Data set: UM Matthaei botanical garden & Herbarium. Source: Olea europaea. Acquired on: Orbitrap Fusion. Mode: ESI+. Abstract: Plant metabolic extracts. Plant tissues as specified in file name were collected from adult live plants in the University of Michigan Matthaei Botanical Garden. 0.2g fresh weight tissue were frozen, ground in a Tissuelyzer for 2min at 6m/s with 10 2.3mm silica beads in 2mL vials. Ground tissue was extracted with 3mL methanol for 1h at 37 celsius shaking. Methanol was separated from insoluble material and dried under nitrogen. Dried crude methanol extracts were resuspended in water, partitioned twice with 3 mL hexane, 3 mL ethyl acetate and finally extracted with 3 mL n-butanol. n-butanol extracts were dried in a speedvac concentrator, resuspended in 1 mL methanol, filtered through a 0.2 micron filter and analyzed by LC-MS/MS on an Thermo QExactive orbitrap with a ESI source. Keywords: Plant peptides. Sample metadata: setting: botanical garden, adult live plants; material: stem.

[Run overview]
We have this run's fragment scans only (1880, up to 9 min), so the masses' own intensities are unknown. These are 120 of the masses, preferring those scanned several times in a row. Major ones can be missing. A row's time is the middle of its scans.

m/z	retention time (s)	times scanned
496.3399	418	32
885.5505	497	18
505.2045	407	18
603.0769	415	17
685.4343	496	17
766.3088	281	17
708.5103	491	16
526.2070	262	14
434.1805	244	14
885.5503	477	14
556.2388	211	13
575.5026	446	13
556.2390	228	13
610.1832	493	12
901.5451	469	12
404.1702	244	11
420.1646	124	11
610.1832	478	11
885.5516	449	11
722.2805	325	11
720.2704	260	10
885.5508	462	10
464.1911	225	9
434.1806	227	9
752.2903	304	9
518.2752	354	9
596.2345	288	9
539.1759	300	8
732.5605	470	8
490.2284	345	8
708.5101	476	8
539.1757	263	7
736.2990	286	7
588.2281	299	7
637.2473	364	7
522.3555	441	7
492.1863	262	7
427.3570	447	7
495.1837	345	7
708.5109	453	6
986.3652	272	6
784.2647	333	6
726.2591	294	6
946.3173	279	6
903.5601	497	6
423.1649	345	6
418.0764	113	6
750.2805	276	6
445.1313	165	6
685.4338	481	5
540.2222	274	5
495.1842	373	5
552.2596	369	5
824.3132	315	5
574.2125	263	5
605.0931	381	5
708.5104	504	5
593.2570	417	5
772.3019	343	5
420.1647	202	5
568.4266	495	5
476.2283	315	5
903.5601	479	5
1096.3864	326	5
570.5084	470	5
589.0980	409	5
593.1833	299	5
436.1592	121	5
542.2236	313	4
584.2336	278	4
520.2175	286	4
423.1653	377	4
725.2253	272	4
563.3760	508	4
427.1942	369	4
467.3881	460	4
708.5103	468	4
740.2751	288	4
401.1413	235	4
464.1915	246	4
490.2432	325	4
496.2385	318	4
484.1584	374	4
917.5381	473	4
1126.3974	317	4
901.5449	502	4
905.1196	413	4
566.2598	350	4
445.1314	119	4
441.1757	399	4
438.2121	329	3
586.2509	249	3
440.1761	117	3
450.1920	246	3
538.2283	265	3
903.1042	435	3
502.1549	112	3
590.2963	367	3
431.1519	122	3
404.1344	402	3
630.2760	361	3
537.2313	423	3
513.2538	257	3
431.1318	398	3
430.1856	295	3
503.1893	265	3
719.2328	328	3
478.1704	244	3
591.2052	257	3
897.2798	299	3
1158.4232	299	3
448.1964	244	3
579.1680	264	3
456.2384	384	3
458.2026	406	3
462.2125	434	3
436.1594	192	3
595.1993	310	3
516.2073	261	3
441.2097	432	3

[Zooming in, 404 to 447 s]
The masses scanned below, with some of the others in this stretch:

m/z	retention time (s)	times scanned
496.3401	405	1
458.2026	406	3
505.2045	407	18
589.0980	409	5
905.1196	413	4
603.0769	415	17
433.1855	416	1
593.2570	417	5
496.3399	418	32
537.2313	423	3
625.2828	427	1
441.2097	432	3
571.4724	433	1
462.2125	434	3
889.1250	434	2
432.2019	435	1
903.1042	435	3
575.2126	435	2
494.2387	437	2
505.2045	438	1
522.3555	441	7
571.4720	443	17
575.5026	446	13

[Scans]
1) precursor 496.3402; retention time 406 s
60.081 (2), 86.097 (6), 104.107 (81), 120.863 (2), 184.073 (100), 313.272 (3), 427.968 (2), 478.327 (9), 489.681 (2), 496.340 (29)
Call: [M+H]+ of LPC 16:0, C24H50NO7P (rule-based lipid annotation).
Fragment ions:
496.340 C24H51NO7P+ precursor
478.327 C24H49NO6P+ loss of H2O
184.073 C5H15NO4P+
104.107 C5H14NO+
86.097 C5H12N+

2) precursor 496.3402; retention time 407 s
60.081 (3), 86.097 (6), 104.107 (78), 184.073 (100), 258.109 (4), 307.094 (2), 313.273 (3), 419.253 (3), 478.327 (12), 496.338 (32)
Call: Lipid: LPC 16:0 (C24H50NO7P, [M+H]+). The spectrum gives chain length, not branching or attachment site.
Fragment ions:
496.338 C24H51NO7P+ precursor
478.327 C24H49NO6P+ loss of H2O
184.073 C5H15NO4P+
104.107 C5H14NO+
86.097 C5H12N+

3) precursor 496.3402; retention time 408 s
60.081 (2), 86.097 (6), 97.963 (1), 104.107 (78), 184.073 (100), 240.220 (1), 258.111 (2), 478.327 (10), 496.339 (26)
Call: LPC 16:0, C24H50NO7P, [M+H]+; lysophosphatidylcholine by its class-specific fragments.
Fragment ions:
496.339 C24H51NO7P+ precursor
478.327 C24H49NO6P+ loss of H2O
184.073 C5H15NO4P+
104.107 C5H14NO+
86.097 C5H12N+

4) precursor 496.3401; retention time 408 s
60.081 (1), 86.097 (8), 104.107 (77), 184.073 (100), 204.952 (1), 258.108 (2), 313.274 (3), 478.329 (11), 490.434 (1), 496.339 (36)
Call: LPC 16:0, C24H50NO7P, [M+H]+; lysophosphatidylcholine by its class-specific fragments.
Fragment ions:
496.339 C24H51NO7P+ precursor
478.329 C24H49NO6P+ loss of H2O
184.073 C5H15NO4P+
104.107 C5H14NO+
86.097 C5H12N+

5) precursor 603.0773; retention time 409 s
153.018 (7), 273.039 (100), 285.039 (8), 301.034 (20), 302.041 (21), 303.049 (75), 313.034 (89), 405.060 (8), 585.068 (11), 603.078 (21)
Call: Composition C30H19O14+; not identified further. (p = 0.99). Class: Flavonoids.
Fragment ions:
603.078 C30H19O14+ precursor
585.068 C30H17O13+ loss of H2O
405.060 C22H13O8+ loss of C8H6O6
313.034 C16H9O7+
303.049 C15H11O7+
302.041 C15H10O7+•
301.034 C15H9O7+
285.039 C15H9O6+
273.039 C14H9O6+
153.018 C7H5O4+

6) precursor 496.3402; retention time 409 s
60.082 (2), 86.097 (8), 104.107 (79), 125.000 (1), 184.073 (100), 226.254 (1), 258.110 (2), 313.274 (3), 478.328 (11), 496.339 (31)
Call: lysophosphatidylcholine; LPC 16:0; C24H50NO7P; [M+H]+. The spectrum gives chain length, not branching or attachment site.
Fragment ions:
496.339 C24H51NO7P+ precursor
478.328 C24H49NO6P+ loss of H2O
184.073 C5H15NO4P+
104.107 C5H14NO+
86.097 C5H12N+

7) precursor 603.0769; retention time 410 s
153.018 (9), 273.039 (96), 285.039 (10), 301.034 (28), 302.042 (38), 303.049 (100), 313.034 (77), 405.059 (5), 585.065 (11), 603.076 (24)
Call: Composition C30H19O14+; not identified further. (p = 0.99). Class: Flavonoids.
Fragment ions:
603.076 C30H19O14+ precursor
585.065 C30H17O13+ loss of H2O
405.059 C22H13O8+ loss of C8H6O6
313.034 C16H9O7+
303.049 C15H11O7+
302.042 C15H10O7+•
301.034 C15H9O7+
285.039 C15H9O6+
273.039 C14H9O6+
153.018 C7H5O4+

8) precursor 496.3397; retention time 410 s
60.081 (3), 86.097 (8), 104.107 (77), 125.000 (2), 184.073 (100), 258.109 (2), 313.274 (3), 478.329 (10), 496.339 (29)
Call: [M+H]+ of LPC 16:0, C24H50NO7P (rule-based lipid annotation).
Fragment ions:
496.339 C24H51NO7P+ precursor
478.329 C24H49NO6P+ loss of H2O
184.073 C5H15NO4P+
104.107 C5H14NO+
86.097 C5H12N+

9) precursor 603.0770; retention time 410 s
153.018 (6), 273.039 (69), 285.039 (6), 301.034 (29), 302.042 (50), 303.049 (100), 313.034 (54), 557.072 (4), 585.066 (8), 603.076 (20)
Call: Composition C30H19O14+; not identified further. (p = 0.99). Class: Flavonoids.
Fragment ions:
603.076 C30H19O14+ precursor
585.066 C30H17O13+ loss of H2O
557.072 C29H17O12+ loss of CH2O2
313.034 C16H9O7+
303.049 C15H11O7+
302.042 C15H10O7+•
301.034 C15H9O7+
285.039 C15H9O6+
273.039 C14H9O6+
153.018 C7H5O4+

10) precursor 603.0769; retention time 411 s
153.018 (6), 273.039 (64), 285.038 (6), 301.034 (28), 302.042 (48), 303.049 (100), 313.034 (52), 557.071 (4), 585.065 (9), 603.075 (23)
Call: Composition C30H19O14+; not identified further. (p = 0.99). Class: Flavonoids.
Fragment ions:
603.075 C30H19O14+ precursor
585.065 C30H17O13+ loss of H2O
313.034 C16H9O7+
303.049 C15H11O7+
302.042 C15H10O7+•
301.034 C15H9O7+
285.038 C15H9O6+
273.039 C14H9O6+
153.018 C7H5O4+

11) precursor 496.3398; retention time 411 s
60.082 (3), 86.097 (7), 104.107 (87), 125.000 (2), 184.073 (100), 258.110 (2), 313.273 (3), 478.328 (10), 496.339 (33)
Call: Fragments are those of a lysophosphatidylcholine. Mass fits LPC 16:0, C24H50NO7P, as [M+H]+. The spectrum gives chain length, not branching or attachment site.
Fragment ions:
496.339 C24H51NO7P+ precursor
478.328 C24H49NO6P+ loss of H2O
184.073 C5H15NO4P+
104.107 C5H14NO+
86.097 C5H12N+

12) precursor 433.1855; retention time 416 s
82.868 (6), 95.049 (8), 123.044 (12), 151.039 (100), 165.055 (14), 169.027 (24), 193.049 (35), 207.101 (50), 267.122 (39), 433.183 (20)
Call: Best ion formula, uncertain: C23H29O8+. (p = 0.74).
Fragment ions:
433.183 C23H29O8+ precursor
267.122 C14H19O5+ loss of C9H10O3
207.101 C12H15O3+
193.049 C10H9O4+
165.055 C9H9O3+
151.039 C8H7O3+
123.044 C7H7O2+
95.049 C6H7O+

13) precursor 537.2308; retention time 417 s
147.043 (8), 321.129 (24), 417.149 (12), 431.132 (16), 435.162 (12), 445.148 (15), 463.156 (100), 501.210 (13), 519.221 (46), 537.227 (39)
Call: Likely formula C25H38O11 ([M+Na]+, ion C25H38NaO11+). (p = 0.81).
Fragment ions:
537.227 C25H38NaO11+ precursor
519.221 C25H36NaO10+ loss of H2O
463.156 C21H28NaO10+ loss of C4H10O
435.162 C20H28NaO9+ loss of C5H10O2
321.129 C15H22NaO6+
147.043 C9H7O2+

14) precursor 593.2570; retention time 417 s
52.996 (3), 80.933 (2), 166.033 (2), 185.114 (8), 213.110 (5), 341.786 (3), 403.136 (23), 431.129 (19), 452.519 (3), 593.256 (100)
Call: Formula candidates: C28H42NaO12+, score 0.18. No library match.

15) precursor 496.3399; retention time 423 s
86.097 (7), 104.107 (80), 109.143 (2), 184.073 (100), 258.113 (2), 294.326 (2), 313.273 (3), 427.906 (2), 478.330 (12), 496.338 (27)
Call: Fragments are those of a lysophosphatidylcholine. Mass fits LPC 16:0, C24H50NO7P, as [M+H]+.
Fragment ions:
496.338 C24H51NO7P+ precursor
184.073 C5H15NO4P+
104.107 C5H14NO+
86.097 C5H12N+

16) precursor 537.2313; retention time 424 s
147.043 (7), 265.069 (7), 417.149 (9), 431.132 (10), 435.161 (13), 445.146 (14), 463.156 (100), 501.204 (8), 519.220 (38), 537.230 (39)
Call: Likely formula C25H38O11 ([M+Na]+, ion C25H38NaO11+). (p = 0.81).
Fragment ions:
537.230 C25H38NaO11+ precursor
519.220 C25H36NaO10+ loss of H2O
463.156 C21H28NaO10+ loss of C4H10O
435.161 C20H28NaO9+ loss of C5H10O2
265.069 C11H14NaO6+
147.043 C9H7O2+

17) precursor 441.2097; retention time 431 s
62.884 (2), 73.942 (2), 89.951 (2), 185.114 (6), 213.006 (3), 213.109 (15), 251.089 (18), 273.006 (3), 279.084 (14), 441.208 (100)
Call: Formula candidates: C20H34NaO9+, score 0.13. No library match.

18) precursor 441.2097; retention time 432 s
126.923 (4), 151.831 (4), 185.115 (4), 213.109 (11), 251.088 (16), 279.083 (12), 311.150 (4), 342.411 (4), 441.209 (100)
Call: Formula candidates: C20H34NaO9+, score 0.10. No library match.

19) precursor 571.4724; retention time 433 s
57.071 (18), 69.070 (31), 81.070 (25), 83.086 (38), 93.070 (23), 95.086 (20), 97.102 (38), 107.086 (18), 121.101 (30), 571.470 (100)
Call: Best ion formula, uncertain: C37H63O4+.
Fragment ions:
571.470 C37H63O4+ precursor
121.101 C9H13+
107.086 C8H11+
97.102 C7H13+
95.086 C7H11+
93.070 C7H9+
83.086 C6H11+
81.070 C6H9+
69.070 C5H9+
57.071 C4H9+

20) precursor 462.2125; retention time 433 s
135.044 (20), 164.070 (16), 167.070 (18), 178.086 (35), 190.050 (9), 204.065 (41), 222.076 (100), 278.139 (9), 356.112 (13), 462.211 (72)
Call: Formula candidates: C24H32NO8+, score 0.66. Assuming C24H32NO8+: assigned product ions: 278.139 C15H20NO4+, 222.076 C11H12NO4+, 204.065 C11H10NO3+, 190.050 C10H8NO3+, 178.086 C10H12NO2+, 167.070 C9H11O3+, 164.070 C9H10NO2+, 135.044 C8H7O2+. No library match.

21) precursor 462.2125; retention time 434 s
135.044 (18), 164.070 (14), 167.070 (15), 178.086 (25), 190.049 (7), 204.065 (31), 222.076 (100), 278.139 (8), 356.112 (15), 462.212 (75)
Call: Formula candidates: C24H32NO8+, score 0.65. Assuming C24H32NO8+: assigned ions: 278.139 C15H20NO4+, 222.076 C11H12NO4+, 204.065 C11H10NO3+, 190.049 C10H8NO3+, 178.086 C10H12NO2+, 167.070 C9H11O3+, 164.070 C9H10NO2+, 135.044 C8H7O2+. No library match.

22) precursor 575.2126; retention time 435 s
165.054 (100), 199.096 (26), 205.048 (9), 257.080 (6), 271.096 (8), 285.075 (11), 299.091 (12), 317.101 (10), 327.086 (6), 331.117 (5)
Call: Formula candidates: C29H35O12+, score 0.67. Assuming C29H35O12+: fragments: 331.117 C18H19O6+, 327.086 C18H15O6+, 317.101 C17H17O6+, 299.091 C17H15O5+, 285.075 C16H13O5+, 271.096 C16H15O4+, 257.080 C15H13O4+, 205.048 C11H9O4+, 199.096 C10H15O4+, 165.054 C9H9O3+. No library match.

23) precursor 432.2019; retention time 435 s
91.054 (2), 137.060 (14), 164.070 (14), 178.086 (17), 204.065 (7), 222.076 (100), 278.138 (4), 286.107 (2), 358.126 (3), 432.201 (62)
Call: Composition C23H30NO7+; not identified further. (p = 0.94).
Fragment ions:
432.201 C23H30NO7+ precursor
222.076 C11H12NO4+
204.065 C11H10NO3+
178.086 C10H12NO2+
164.070 C9H10NO2+
137.060 C8H9O2+

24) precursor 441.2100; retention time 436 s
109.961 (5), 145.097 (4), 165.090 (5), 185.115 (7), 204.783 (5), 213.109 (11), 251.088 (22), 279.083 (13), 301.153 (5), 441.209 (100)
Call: Best ion formula, uncertain: C22H33O9+. A better scan would help confirm this.

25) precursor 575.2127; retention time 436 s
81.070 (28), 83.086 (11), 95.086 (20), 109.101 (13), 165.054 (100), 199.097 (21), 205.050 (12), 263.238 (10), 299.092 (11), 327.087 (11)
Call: By mass alone: 109.101 C8H13+, 95.086 C7H11+, 83.086 C6H11+, 81.070 C6H9+. No formula scored well. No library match.

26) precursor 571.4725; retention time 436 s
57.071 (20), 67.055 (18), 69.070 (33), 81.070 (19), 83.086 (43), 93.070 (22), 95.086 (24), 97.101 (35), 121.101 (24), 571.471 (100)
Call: Best ion formula, uncertain: C37H63O4+.
Fragment ions:
571.471 C37H63O4+ precursor
121.101 C9H13+
97.101 C7H13+
95.086 C7H11+
93.070 C7H9+
83.086 C6H11+
81.070 C6H9+
69.070 C5H9+
67.055 C5H7+
57.071 C4H9+

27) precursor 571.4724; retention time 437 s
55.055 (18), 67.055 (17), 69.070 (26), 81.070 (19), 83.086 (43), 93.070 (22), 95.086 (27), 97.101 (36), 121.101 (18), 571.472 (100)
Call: Best ion formula, uncertain: C37H63O4+.
Fragment ions:
571.472 C37H63O4+ precursor
121.101 C9H13+
97.101 C7H13+
95.086 C7H11+
93.070 C7H9+
83.086 C6H11+
81.070 C6H9+
69.070 C5H9+
67.055 C5H7+
55.055 C4H7+

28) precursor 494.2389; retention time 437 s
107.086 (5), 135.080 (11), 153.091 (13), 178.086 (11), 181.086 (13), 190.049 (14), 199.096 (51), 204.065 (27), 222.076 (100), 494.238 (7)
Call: Formula candidates: C25H36NO9+, score 0.66; C26H40NO4S2+, score 0.20. The first would be C25H32O9 as [M+NH4]+. Assuming C25H36NO9+: fragment formulas: 222.076 C11H12NO4+, 204.065 C11H10NO3+, 199.096 C10H15O4+, 190.049 C10H8NO3+, 181.086 C10H13O3+, 178.086 C10H12NO2+, 153.091 C9H13O2+, 135.080 C9H11O+, 107.086 C8H11+. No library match.

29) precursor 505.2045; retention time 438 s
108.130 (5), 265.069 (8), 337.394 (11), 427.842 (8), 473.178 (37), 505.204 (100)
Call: Best ion formula, uncertain: C24H34NaO10+. (p = 0.70).
Fragment ions:
505.204 C24H34NaO10+ precursor
473.178 C23H30NaO9+ loss of CH4O

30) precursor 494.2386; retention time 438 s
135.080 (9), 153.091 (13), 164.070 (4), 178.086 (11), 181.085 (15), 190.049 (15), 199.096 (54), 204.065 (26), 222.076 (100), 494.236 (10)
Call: Formula candidates: C25H36NO9+, score 0.90. The first would be C25H32O9 as [M+NH4]+. Assuming C25H36NO9+: peaks explained: 222.076 C11H12NO4+, 204.065 C11H10NO3+, 199.096 C10H15O4+, 190.049 C10H8NO3+, 181.085 C10H13O3+, 178.086 C10H12NO2+, 164.070 C9H10NO2+, 153.091 C9H13O2+, 135.080 C9H11O+. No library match.

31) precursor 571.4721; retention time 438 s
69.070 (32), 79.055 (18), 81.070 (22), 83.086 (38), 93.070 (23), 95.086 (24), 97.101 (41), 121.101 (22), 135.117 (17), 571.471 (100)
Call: Best ion formula, uncertain: C37H63O4+.
Fragment ions:
571.471 C37H63O4+ precursor
135.117 C10H15+
121.101 C9H13+
97.101 C7H13+
95.086 C7H11+
93.070 C7H9+
83.086 C6H11+
81.070 C6H9+
79.055 C6H7+
69.070 C5H9+

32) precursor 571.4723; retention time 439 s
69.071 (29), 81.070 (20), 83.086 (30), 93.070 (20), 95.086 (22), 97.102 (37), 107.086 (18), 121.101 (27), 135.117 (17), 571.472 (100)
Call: Best ion formula, uncertain: C37H63O4+.
Fragment ions:
571.472 C37H63O4+ precursor
135.117 C10H15+
121.101 C9H13+
107.086 C8H11+
97.102 C7H13+
95.086 C7H11+
93.070 C7H9+
83.086 C6H11+
81.070 C6H9+
69.071 C5H9+

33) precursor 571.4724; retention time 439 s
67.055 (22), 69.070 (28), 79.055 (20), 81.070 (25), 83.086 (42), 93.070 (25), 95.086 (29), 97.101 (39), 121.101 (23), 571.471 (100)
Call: Best ion formula, uncertain: C37H63O4+.
Fragment ions:
571.471 C37H63O4+ precursor
121.101 C9H13+
97.101 C7H13+
95.086 C7H11+
93.070 C7H9+
83.086 C6H11+
81.070 C6H9+
79.055 C6H7+
69.070 C5H9+
67.055 C5H7+

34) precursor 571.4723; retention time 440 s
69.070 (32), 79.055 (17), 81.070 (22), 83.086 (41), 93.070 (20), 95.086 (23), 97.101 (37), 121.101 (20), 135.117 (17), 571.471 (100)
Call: Best ion formula, uncertain: C37H63O4+.
Fragment ions:
571.471 C37H63O4+ precursor
135.117 C10H15+
121.101 C9H13+
97.101 C7H13+
95.086 C7H11+
93.070 C7H9+
83.086 C6H11+
81.070 C6H9+
79.055 C6H7+
69.070 C5H9+

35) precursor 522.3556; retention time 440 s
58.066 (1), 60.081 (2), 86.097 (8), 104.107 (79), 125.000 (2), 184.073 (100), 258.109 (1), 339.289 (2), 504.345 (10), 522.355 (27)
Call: Lipid: LPC 18:1 (C26H52NO7P, [M+H]+).
Fragment ions:
522.355 C26H53NO7P+ precursor
504.345 C26H51NO6P+ loss of H2O
184.073 C5H15NO4P+
104.107 C5H14NO+
86.097 C5H12N+

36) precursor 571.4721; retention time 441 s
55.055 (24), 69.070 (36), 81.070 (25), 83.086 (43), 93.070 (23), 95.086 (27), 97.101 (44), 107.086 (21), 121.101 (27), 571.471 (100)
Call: Best ion formula, uncertain: C37H63O4+.
Fragment ions:
571.471 C37H63O4+ precursor
121.101 C9H13+
107.086 C8H11+
97.101 C7H13+
95.086 C7H11+
93.070 C7H9+
83.086 C6H11+
81.070 C6H9+
69.070 C5H9+
55.055 C4H7+

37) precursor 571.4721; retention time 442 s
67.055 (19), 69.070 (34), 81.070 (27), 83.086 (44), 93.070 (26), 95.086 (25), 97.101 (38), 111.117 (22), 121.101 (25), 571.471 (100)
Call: Best ion formula, uncertain: C37H63O4+.
Fragment ions:
571.471 C37H63O4+ precursor
121.101 C9H13+
111.117 C8H15+
97.101 C7H13+
95.086 C7H11+
93.070 C7H9+
83.086 C6H11+
81.070 C6H9+
69.070 C5H9+
67.055 C5H7+

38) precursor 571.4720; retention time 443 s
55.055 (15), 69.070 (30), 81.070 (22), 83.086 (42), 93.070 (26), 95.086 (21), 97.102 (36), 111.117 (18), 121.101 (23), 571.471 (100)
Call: Best ion formula, uncertain: C37H63O4+.
Fragment ions:
571.471 C37H63O4+ precursor
121.101 C9H13+
111.117 C8H15+
97.102 C7H13+
95.086 C7H11+
93.070 C7H9+
83.086 C6H11+
81.070 C6H9+
69.070 C5H9+
55.055 C4H7+

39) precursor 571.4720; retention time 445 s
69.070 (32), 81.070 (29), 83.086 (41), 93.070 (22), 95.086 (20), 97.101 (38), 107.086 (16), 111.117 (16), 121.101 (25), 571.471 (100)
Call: Best ion formula, uncertain: C37H63O4+.
Fragment ions:
571.471 C37H63O4+ precursor
121.101 C9H13+
111.117 C8H15+
107.086 C8H11+
97.101 C7H13+
95.086 C7H11+
93.070 C7H9+
83.086 C6H11+
81.070 C6H9+
69.070 C5H9+

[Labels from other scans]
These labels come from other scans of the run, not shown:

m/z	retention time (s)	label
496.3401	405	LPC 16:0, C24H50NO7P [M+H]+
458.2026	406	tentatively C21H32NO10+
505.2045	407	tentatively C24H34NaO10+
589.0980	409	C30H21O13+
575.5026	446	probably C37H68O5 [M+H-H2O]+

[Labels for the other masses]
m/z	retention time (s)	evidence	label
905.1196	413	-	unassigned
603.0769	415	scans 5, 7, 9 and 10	C30H19O14+
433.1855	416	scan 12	tentatively C23H29O8+
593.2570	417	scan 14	unassigned
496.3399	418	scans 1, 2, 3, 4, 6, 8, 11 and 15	LPC 16:0, C24H50NO7P [M+H]+
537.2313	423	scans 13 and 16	probably C25H38O11 [M+Na]+
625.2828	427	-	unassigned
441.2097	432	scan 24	tentatively C22H33O9+
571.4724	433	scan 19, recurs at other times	tentatively C37H63O4+ (perhaps background, or a peak's tail)
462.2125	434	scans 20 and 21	unassigned
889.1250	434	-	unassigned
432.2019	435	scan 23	C23H30NO7+
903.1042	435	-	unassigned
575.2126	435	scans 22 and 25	unassigned
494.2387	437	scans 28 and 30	unassigned
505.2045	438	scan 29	tentatively C24H34NaO10+
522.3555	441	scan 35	LPC 18:1, C26H52NO7P [M+H]+
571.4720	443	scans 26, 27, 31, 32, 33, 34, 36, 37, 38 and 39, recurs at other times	tentatively C37H63O4+ (perhaps background, or a peak's tail)